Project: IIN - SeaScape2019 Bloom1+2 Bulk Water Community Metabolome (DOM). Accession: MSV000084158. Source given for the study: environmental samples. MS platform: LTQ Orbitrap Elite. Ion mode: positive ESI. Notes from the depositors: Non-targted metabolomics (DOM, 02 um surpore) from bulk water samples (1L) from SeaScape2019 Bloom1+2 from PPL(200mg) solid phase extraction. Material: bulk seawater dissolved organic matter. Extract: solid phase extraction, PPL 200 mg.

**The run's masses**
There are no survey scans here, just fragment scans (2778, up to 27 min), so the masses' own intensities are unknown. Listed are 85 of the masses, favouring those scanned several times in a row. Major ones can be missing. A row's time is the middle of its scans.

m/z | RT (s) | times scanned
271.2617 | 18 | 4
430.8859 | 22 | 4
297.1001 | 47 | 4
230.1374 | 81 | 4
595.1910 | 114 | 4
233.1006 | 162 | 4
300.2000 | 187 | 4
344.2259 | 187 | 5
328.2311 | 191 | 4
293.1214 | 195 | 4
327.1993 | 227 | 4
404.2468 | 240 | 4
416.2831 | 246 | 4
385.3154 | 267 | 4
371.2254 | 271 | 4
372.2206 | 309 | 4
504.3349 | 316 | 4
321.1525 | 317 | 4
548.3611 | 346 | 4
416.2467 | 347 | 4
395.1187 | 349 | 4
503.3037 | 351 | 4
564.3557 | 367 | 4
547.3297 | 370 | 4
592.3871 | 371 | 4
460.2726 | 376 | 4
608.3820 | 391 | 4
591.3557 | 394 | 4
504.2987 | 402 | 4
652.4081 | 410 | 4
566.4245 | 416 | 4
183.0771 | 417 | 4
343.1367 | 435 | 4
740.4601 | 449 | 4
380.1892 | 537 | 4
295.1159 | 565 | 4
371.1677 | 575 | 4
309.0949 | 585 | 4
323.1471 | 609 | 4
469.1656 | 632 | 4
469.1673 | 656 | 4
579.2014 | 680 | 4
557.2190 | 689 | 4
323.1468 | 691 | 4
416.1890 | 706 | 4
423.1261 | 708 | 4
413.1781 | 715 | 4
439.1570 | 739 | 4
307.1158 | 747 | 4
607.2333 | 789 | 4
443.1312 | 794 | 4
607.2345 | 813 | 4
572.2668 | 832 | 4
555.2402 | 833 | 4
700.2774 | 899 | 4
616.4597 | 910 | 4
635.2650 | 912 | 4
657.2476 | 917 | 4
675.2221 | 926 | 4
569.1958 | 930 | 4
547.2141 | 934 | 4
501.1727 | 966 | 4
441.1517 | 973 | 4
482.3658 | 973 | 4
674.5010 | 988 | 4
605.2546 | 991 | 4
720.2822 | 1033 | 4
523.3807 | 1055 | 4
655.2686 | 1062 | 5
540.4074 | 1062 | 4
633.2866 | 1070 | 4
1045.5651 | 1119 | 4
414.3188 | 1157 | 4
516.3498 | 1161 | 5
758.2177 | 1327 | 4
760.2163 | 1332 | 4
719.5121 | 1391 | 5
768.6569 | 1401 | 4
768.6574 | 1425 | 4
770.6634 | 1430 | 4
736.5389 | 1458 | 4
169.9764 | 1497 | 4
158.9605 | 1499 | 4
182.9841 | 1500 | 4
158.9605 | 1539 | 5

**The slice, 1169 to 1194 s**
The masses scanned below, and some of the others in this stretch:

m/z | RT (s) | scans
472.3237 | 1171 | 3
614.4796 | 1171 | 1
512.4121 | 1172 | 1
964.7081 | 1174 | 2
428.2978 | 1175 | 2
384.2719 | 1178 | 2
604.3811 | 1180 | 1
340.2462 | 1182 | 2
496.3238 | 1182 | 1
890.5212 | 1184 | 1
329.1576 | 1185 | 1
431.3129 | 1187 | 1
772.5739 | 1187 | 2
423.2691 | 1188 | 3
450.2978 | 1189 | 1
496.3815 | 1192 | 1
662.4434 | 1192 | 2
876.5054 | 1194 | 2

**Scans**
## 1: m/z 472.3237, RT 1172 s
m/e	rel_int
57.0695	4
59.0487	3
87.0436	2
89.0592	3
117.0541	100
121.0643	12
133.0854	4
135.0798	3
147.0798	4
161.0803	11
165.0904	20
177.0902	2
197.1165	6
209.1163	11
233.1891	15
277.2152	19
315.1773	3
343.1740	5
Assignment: Ion C25H46NO7+, likely [M+NH4]+ of C25H42O7; structure open. Likely class: Benzene and substituted derivatives.
Ranked candidates for C25H42O7 [M+NH4]+: COC(=O)COCCOCCOCCOCCOc1ccc(C(C)(C)CC(C)(C)C)cc1 (in silico): 0.21; CCCCCCCCc1ccc(OCCOCCOCCOCCOCC(=O)OC)cc1: 0.04; not listed: 0.75
Annotated peaks: 343.1740 C17H27O7+; 277.2152 C18H29O2+; 233.1891 C16H25O+; 209.1163 C12H17O3+; 197.1165 C11H17O3+; 165.0904 C10H13O2+; 161.0803 C7H13O4+; 147.0798 C10H11O+; 121.0643 C8H9O+; 117.0541 C5H9O3+; 57.0695 C4H9+

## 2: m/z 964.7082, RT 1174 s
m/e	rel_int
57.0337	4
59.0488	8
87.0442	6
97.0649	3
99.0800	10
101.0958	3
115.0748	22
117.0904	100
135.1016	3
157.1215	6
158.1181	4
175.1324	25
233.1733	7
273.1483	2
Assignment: [M+NH4]+ of C48H98O17, probably CC(O)COC(C)COC(C)COC(C)COC(C)COC(C)COC(C)COC(C)COC(C)COC(C)COC(C)COC(C)COC(C)COC(C)COC(C)COC(C)CO. Likely class: Organooxygen compounds.
Ranked candidates for C48H98O17 [M+NH4]+: CC(O)COC(C)COC(C)COC(C)COC(C)COC(C)COC(C)COC(C)COC(C)COC(C)COC(C)COC(C)COC(C)COC(C)COC(C)COC(C)CO: 0.74; not listed: 0.26
Annotated peaks: 233.1733 C12H25O4+; 175.1324 C9H19O3+; 157.1215 C9H17O2+; 117.0904 C6H13O2+; 115.0748 C6H11O2+; 99.0800 C6H11O+; 87.0442 C4H7O2+; 59.0488 C3H7O+

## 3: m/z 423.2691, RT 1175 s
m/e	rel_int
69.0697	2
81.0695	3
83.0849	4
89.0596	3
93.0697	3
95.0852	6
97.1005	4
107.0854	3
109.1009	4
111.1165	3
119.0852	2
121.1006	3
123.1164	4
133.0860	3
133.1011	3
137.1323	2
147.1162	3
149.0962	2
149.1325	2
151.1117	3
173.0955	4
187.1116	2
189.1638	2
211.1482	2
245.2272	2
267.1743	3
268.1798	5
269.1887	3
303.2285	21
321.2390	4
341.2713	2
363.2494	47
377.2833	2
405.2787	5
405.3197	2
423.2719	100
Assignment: Ion C22H40NaO6+, likely [M+Na]+ of C22H40O6; structure open.
Annotated peaks: 423.2719 C22H40NaO6+ precursor; 363.2494 C20H36NaO4+ (C2H4O2 lost); 321.2390 C18H34NaO3+; 303.2285 C18H32NaO2+; 269.1887 C19H25O+; 267.1743 C19H23O+; 211.1482 C16H19+; 189.1638 C14H21+; 187.1116 C13H15O+; 173.0955 C12H13O+; 151.1117 C10H15O+; 149.1325 C11H17+; 149.0962 C10H13O+; 147.1162 C11H15+; 137.1323 C10H17+; 133.1011 C10H13+; 123.1164 C9H15+; 121.1006 C9H13+; 119.0852 C9H11+; 111.1165 C8H15+; 109.1009 C8H13+; 107.0854 C8H11+; 97.1005 C7H13+; 95.0852 C7H11+; 93.0697 C7H9+; 83.0849 C6H11+; 81.0695 C6H9+; 69.0697 C5H9+

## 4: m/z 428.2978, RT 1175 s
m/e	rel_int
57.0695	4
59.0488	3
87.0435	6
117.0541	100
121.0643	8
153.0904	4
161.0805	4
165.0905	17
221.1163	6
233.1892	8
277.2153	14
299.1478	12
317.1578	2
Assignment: Composition C23H42NO6+; not identified further. Likely class: Benzene and substituted derivatives.
Annotated peaks: 299.1478 C15H23O6+; 277.2153 C18H29O2+; 233.1892 C16H25O+; 221.1163 C13H17O3+; 165.0905 C10H13O2+; 161.0805 C7H13O4+; 121.0643 C8H9O+; 117.0541 C5H9O3+; 87.0435 C4H7O2+; 57.0695 C4H9+

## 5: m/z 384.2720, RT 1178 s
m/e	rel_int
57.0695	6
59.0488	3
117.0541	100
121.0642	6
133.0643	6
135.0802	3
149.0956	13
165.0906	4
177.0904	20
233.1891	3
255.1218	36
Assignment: Composition C21H38NO5+; not identified further.
Annotated peaks: 255.1218 C13H19O5+; 177.0904 C11H13O2+; 149.0956 C10H13O+; 133.0643 C9H9O+; 121.0642 C8H9O+; 117.0541 C5H9O3+; 57.0695 C4H9+

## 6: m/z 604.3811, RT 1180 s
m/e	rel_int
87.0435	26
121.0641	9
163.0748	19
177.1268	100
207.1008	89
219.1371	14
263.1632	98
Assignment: [M+NH4]+ of C34H50O8, probably Cc1cc(CCC(=O)OCCOCCOCCOC(=O)CCc2cc(C)c(O)c(C(C)(C)C)c2)cc(C(C)(C)C)c1O. Likely class: Benzene and substituted derivatives.
Ranked candidates for C34H50O8 [M+NH4]+: Cc1cc(CCC(=O)OCCOCCOCCOC(=O)CCc2cc(C)c(O)c(C(C)(C)C)c2)cc(C(C)(C)C)c1O: 0.84; not listed: 0.16
Annotated peaks: 263.1632 C16H23O3+; 219.1371 C14H19O2+; 207.1008 C12H15O3+; 177.1268 C12H17O+; 163.0748 C10H11O2+; 121.0641 C8H9O+; 87.0435 C4H7O2+

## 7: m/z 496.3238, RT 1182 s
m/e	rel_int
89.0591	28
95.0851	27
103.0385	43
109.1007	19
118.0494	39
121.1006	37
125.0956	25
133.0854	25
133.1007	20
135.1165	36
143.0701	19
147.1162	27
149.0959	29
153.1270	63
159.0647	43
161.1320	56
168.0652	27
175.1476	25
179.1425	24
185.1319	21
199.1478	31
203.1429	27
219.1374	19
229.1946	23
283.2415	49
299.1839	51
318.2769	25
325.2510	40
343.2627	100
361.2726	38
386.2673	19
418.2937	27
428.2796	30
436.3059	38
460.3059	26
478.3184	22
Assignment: Composition C27H46NO7+; not identified further.
Annotated peaks: 460.3059 C27H42NO5+ (2 H2O lost); 436.3059 C25H42NO5+ (C2H4O2 lost); 428.2796 C26H38NO4+; 418.2937 C25H40NO4+ (C2H6O3 lost); 386.2673 C24H36NO3+; 361.2726 C23H37O3+; 343.2627 C23H35O2+; 318.2769 C21H36NO+; 299.1839 C16H27O5+; 283.2415 C21H31+; 229.1946 C17H25+; 219.1374 C14H19O2+; 203.1429 C14H19O+; 199.1478 C15H19+; 185.1319 C14H17+; 179.1425 C12H19O+; 175.1476 C13H19+; 168.0652 C8H10NO3+; 161.1320 C12H17+; 159.0647 C7H11O4+; 153.1270 C10H17O+; 149.0959 C10H13O+; 147.1162 C11H15+; 143.0701 C7H11O3+; 135.1165 C10H15+; 133.1007 C10H13+; 125.0956 C8H13O+; 121.1006 C9H13+; 118.0494 C4H8NO3+; 109.1007 C8H13+; 103.0385 C4H7O3+; 95.0851 C7H11+

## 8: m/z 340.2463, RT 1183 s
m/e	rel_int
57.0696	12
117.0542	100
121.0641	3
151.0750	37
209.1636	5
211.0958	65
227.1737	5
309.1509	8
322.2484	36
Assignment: Ion C19H34NO4+, likely [M+NH4]+ of C19H30O4; structure open.
Ranked candidates for C19H30O4 [M+NH4]+: COC(=O)COCCOc1ccc(C(C)(C)CC(C)(C)C)cc1 (in silico): 0.07; methyl 2-[2-[4-(2-methylheptan-2-yl)phenoxy]ethoxy]acetate, CCCCCC(C)(C)c1ccc(OCCOCC(=O)OC)cc1: 0.03; not listed: 0.90
Annotated peaks: 211.0958 C11H15O4+; 151.0750 C9H11O2+; 117.0542 C5H9O3+; 57.0696 C4H9+

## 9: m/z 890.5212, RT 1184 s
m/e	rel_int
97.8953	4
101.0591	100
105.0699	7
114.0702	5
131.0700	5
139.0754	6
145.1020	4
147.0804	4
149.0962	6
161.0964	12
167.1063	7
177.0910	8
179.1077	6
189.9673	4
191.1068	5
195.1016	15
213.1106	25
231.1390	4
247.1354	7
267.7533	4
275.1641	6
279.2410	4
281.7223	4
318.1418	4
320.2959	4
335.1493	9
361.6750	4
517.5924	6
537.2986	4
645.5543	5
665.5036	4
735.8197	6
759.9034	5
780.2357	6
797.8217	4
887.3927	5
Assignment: Ion C48H76NO14+, likely [M+NH4]+ of C48H72O14; structure open. A better scan would help confirm this.
Annotated peaks: 275.1641 C17H23O3+; 213.1106 C11H17O4+; 195.1016 C11H15O3+; 191.1068 C12H15O2+; 177.0910 C11H13O2+; 167.1063 C10H15O2+; 161.0964 C11H13O+; 149.0962 C10H13O+; 139.0754 C8H11O2+; 131.0700 C6H11O3+; 105.0699 C8H9+; 101.0591 C5H9O2+

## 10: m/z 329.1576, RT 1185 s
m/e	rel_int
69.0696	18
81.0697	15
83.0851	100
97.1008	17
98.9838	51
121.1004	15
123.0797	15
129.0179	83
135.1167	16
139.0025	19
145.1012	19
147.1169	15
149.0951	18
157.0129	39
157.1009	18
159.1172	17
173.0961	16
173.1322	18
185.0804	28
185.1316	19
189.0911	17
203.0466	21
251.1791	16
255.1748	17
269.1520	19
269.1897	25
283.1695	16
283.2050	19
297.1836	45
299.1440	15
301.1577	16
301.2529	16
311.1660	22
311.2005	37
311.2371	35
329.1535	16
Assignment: Best ion formula, uncertain: C16H25O7+. A better scan would help confirm this.
Annotated peaks: 185.1316 C14H17+; 185.0804 C9H13O4+; 173.1322 C13H17+; 173.0961 C12H13O+; 157.1009 C12H13+; 157.0129 C6H5O5+; 149.0951 C10H13O+; 147.1169 C11H15+; 145.1012 C11H13+; 135.1167 C10H15+; 129.0179 C5H5O4+; 123.0797 C8H11O+; 121.1004 C9H13+; 97.1008 C7H13+; 83.0851 C6H11+; 81.0697 C6H9+; 69.0696 C5H9+

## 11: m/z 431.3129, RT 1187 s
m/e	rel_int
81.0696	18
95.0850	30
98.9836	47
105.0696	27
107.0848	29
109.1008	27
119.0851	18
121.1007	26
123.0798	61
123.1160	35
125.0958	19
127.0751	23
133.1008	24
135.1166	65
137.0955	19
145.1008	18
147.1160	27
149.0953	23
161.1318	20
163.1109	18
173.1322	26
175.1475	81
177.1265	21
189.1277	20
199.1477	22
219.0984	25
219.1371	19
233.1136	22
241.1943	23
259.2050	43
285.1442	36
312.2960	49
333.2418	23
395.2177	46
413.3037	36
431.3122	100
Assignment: Composition C27H43O4+; not identified further.
Annotated peaks: 431.3122 C27H43O4+ precursor; 413.3037 C27H41O3+ (H2O lost); 333.2418 C21H33O3+ (C6H10O lost); 259.2050 C18H27O+; 241.1943 C18H25+; 219.1371 C14H19O2+; 199.1477 C15H19+; 177.1265 C12H17O+; 175.1475 C13H19+; 173.1322 C13H17+; 163.1109 C11H15O+; 161.1318 C12H17+; 149.0953 C10H13O+; 147.1160 C11H15+; 145.1008 C11H13+; 137.0955 C9H13O+; 135.1166 C10H15+; 133.1008 C10H13+; 127.0751 C7H11O2+; 125.0958 C8H13O+; 123.1160 C9H15+; 123.0798 C8H11O+; 121.1007 C9H13+; 119.0851 C9H11+; 109.1008 C8H13+; 107.0848 C8H11+; 105.0696 C8H9+; 95.0850 C7H11+; 81.0696 C6H9+

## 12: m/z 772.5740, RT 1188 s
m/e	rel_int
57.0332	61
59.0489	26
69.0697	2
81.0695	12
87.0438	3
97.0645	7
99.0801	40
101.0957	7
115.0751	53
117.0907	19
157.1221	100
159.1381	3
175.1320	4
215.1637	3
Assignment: Ion C39H82NO13+, likely [M+NH4]+ of C39H78O13; structure open.
Ranked candidates for C39H78O13 [M+NH4]+: C=CCOCC(C)OCC(C)OCC(C)OCC(C)OCC(C)OCC(C)OCC(C)OCC(C)OCC(C)OCC(C)OCC(C)OCC(C)O (in silico): 0.13; C=CCOC(C)COC(C)COC(C)COC(C)COC(C)COC(C)COC(C)COC(C)COC(C)COC(C)COC(C)COC(C)CO (in silico): 0.06; not listed: 0.81
Annotated peaks: 175.1320 C9H19O3+; 157.1221 C9H17O2+; 117.0907 C6H13O2+; 115.0751 C6H11O2+; 101.0957 C6H13O+; 99.0801 C6H11O+; 97.0645 C6H9O+; 81.0695 C6H9+; 59.0489 C3H7O+; 57.0332 C3H5O+

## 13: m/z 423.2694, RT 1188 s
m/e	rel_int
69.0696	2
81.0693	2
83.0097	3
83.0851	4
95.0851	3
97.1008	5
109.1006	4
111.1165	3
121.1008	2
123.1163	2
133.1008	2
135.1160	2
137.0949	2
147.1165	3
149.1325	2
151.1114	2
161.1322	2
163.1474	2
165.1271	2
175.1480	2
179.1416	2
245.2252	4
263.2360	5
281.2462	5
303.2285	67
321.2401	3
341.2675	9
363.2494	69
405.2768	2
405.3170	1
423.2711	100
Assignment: Ion C22H40NaO6+, likely [M+Na]+ of C22H40O6; structure open.
Annotated peaks: 423.2711 C22H40NaO6+ precursor; 363.2494 C20H36NaO4+ (C2H4O2 lost); 341.2675 C20H37O4+ (C2H3NaO2 lost); 303.2285 C18H32NaO2+; 281.2462 C18H33O2+; 263.2360 C18H31O+; 245.2252 C18H29+; 109.1006 C8H13+; 97.1008 C7H13+; 83.0851 C6H11+; 83.0097 C2H4NaO2+

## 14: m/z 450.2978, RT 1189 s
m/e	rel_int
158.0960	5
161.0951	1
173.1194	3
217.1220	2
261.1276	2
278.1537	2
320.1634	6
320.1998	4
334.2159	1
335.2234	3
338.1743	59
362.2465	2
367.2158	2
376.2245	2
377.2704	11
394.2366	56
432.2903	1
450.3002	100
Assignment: Ion C29H40NO3+, likely [M+H]+ of C29H39NO3; structure open.
Annotated peaks: 450.3002 C29H40NO3+ precursor; 394.2366 C25H32NO3+ (C4H8 lost); 377.2704 C26H35NO+•; 338.1743 C21H24NO3+; 320.1998 C22H26NO+; 320.1634 C21H22NO2+; 158.0960 C11H12N+

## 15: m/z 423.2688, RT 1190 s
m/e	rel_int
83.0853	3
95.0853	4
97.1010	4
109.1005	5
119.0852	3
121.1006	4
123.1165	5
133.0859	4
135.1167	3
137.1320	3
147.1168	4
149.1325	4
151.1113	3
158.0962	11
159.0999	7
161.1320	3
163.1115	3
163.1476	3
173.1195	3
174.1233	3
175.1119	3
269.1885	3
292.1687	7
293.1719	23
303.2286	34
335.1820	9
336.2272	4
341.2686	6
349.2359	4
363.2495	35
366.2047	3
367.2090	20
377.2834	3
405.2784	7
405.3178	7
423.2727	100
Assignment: Mass differences fit C2H4O2 to 363.2495. By mass alone: 163.1476 C12H19+, 163.1115 C11H15O+, 161.1320 C12H17+, 158.0962 C11H12N+, 151.1113 C10H15O+, 149.1325 C11H17+, 147.1168 C11H15+, 137.1320 C10H17+, 135.1167 C10H15+, 133.0859 C6H13O3+, 123.1165 C9H15+, 121.1006 C9H13+, 119.0852 C9H11+, 109.1005 C8H13+, 97.1010 C7H13+, 95.0853 C7H11+, 83.0853 C6H11+. No formula scored well. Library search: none.

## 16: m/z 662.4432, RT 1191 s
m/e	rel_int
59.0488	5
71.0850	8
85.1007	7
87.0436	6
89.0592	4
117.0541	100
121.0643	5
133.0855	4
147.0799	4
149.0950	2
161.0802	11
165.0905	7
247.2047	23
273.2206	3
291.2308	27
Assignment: Tentatively CCCCCCCCCc1ccc(OCCOCCOCCOCCOCCOCCOCCOCCOCC(=O)OC)cc1 or a related isomer (C34H60O11, [M+NH4]+).
Ranked candidates for C34H60O11 [M+NH4]+: CCCCCCCCCc1ccc(OCCOCCOCCOCCOCCOCCOCCOCCOCC(=O)OC)cc1: 0.40; CCCCCCCCCc1ccc(OCCOCCOCCOCCOCCOCCOCCOCCOCCC(=O)O)cc1: 0.05; CCC(C)(C)CC(C)(C)c1ccc(OCCOCCOCCOCCOCCOCCOCCOCCOCC(=O)OC)cc1 (in silico): 0.03; not listed: 0.52
Annotated peaks: 291.2308 C19H31O2+; 247.2047 C17H27O+; 165.0905 C10H13O2+; 161.0802 C7H13O4+; 147.0799 C10H11O+; 133.0855 C6H13O3+; 121.0643 C8H9O+; 117.0541 C5H9O3+; 87.0436 C4H7O2+; 85.1007 C6H13+; 71.0850 C5H11+; 59.0488 C3H7O+

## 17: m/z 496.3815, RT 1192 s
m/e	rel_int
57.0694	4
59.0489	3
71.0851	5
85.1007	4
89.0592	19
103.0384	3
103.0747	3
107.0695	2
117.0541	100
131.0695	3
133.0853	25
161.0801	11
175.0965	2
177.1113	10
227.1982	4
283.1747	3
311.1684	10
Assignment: [M+NH4]+ of C25H50O8; probably CCCCCCCCCCCCOCCOCCOCCOCCOCCOCC(=O)OC or a near isomer. Likely class: Carboxylic acids and derivatives.
Annotated peaks: 311.1684 C13H27O8+; 177.1113 C8H17O4+; 161.0801 C7H13O4+; 133.0853 C6H13O3+; 117.0541 C5H9O3+; 89.0592 C4H9O2+; 85.1007 C6H13+; 71.0851 C5H11+

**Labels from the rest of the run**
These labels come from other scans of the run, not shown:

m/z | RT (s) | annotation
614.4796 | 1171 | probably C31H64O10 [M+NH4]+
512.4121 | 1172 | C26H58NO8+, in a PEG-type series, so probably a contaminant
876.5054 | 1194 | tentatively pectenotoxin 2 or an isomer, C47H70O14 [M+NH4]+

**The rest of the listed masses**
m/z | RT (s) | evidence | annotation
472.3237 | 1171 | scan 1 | probably C25H42O7 [M+NH4]+, in a PEG-type series, so probably a contaminant
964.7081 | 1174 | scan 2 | likely CC(O)COC(C)COC(C)COC(C)COC(C)COC(C)COC(C)COC(C)COC(C)COC(C)COC(C)COC(C)COC(C)COC(C)COC(C)COC(C)CO, C48H98O17 [M+NH4]+, usually a lab contaminant
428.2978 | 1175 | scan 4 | C23H42NO6+, in a PEG-type series, so probably a contaminant
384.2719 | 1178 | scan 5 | C21H38NO5+, in a PEG-type series, so probably a contaminant
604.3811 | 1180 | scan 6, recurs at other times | likely Cc1cc(CCC(=O)OCCOCCOCCOC(=O)CCc2cc(C)c(O)c(C(C)(C)C)c2)cc(C(C)(C)C)c1O, C34H50O8 [M+NH4]+, usually a lab contaminant (perhaps background, or a peak's tail)
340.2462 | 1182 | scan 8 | probably C19H30O4 [M+NH4]+, in a PEG-type series, so probably a contaminant
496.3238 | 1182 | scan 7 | C27H46NO7+
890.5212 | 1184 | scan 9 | probably C48H72O14 [M+NH4]+
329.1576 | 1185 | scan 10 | tentatively C16H25O7+
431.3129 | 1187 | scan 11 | C27H43O4+
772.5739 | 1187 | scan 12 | probably C39H78O13 [M+NH4]+
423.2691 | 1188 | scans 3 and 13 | probably C22H40O6 [M+Na]+
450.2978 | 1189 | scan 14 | probably C29H39NO3 [M+H]+
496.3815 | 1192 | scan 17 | likely CCCCCCCCCCCCOCCOCCOCCOCCOCCOCC(=O)OC or an isomer, C25H50O8 [M+NH4]+, usually a lab contaminant
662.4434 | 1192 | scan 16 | tentatively CCCCCCCCCc1ccc(OCCOCCOCCOCCOCCOCCOCCOCCOCC(=O)OC)cc1 or an isomer, C34H60O11 [M+NH4]+, usually a lab contaminant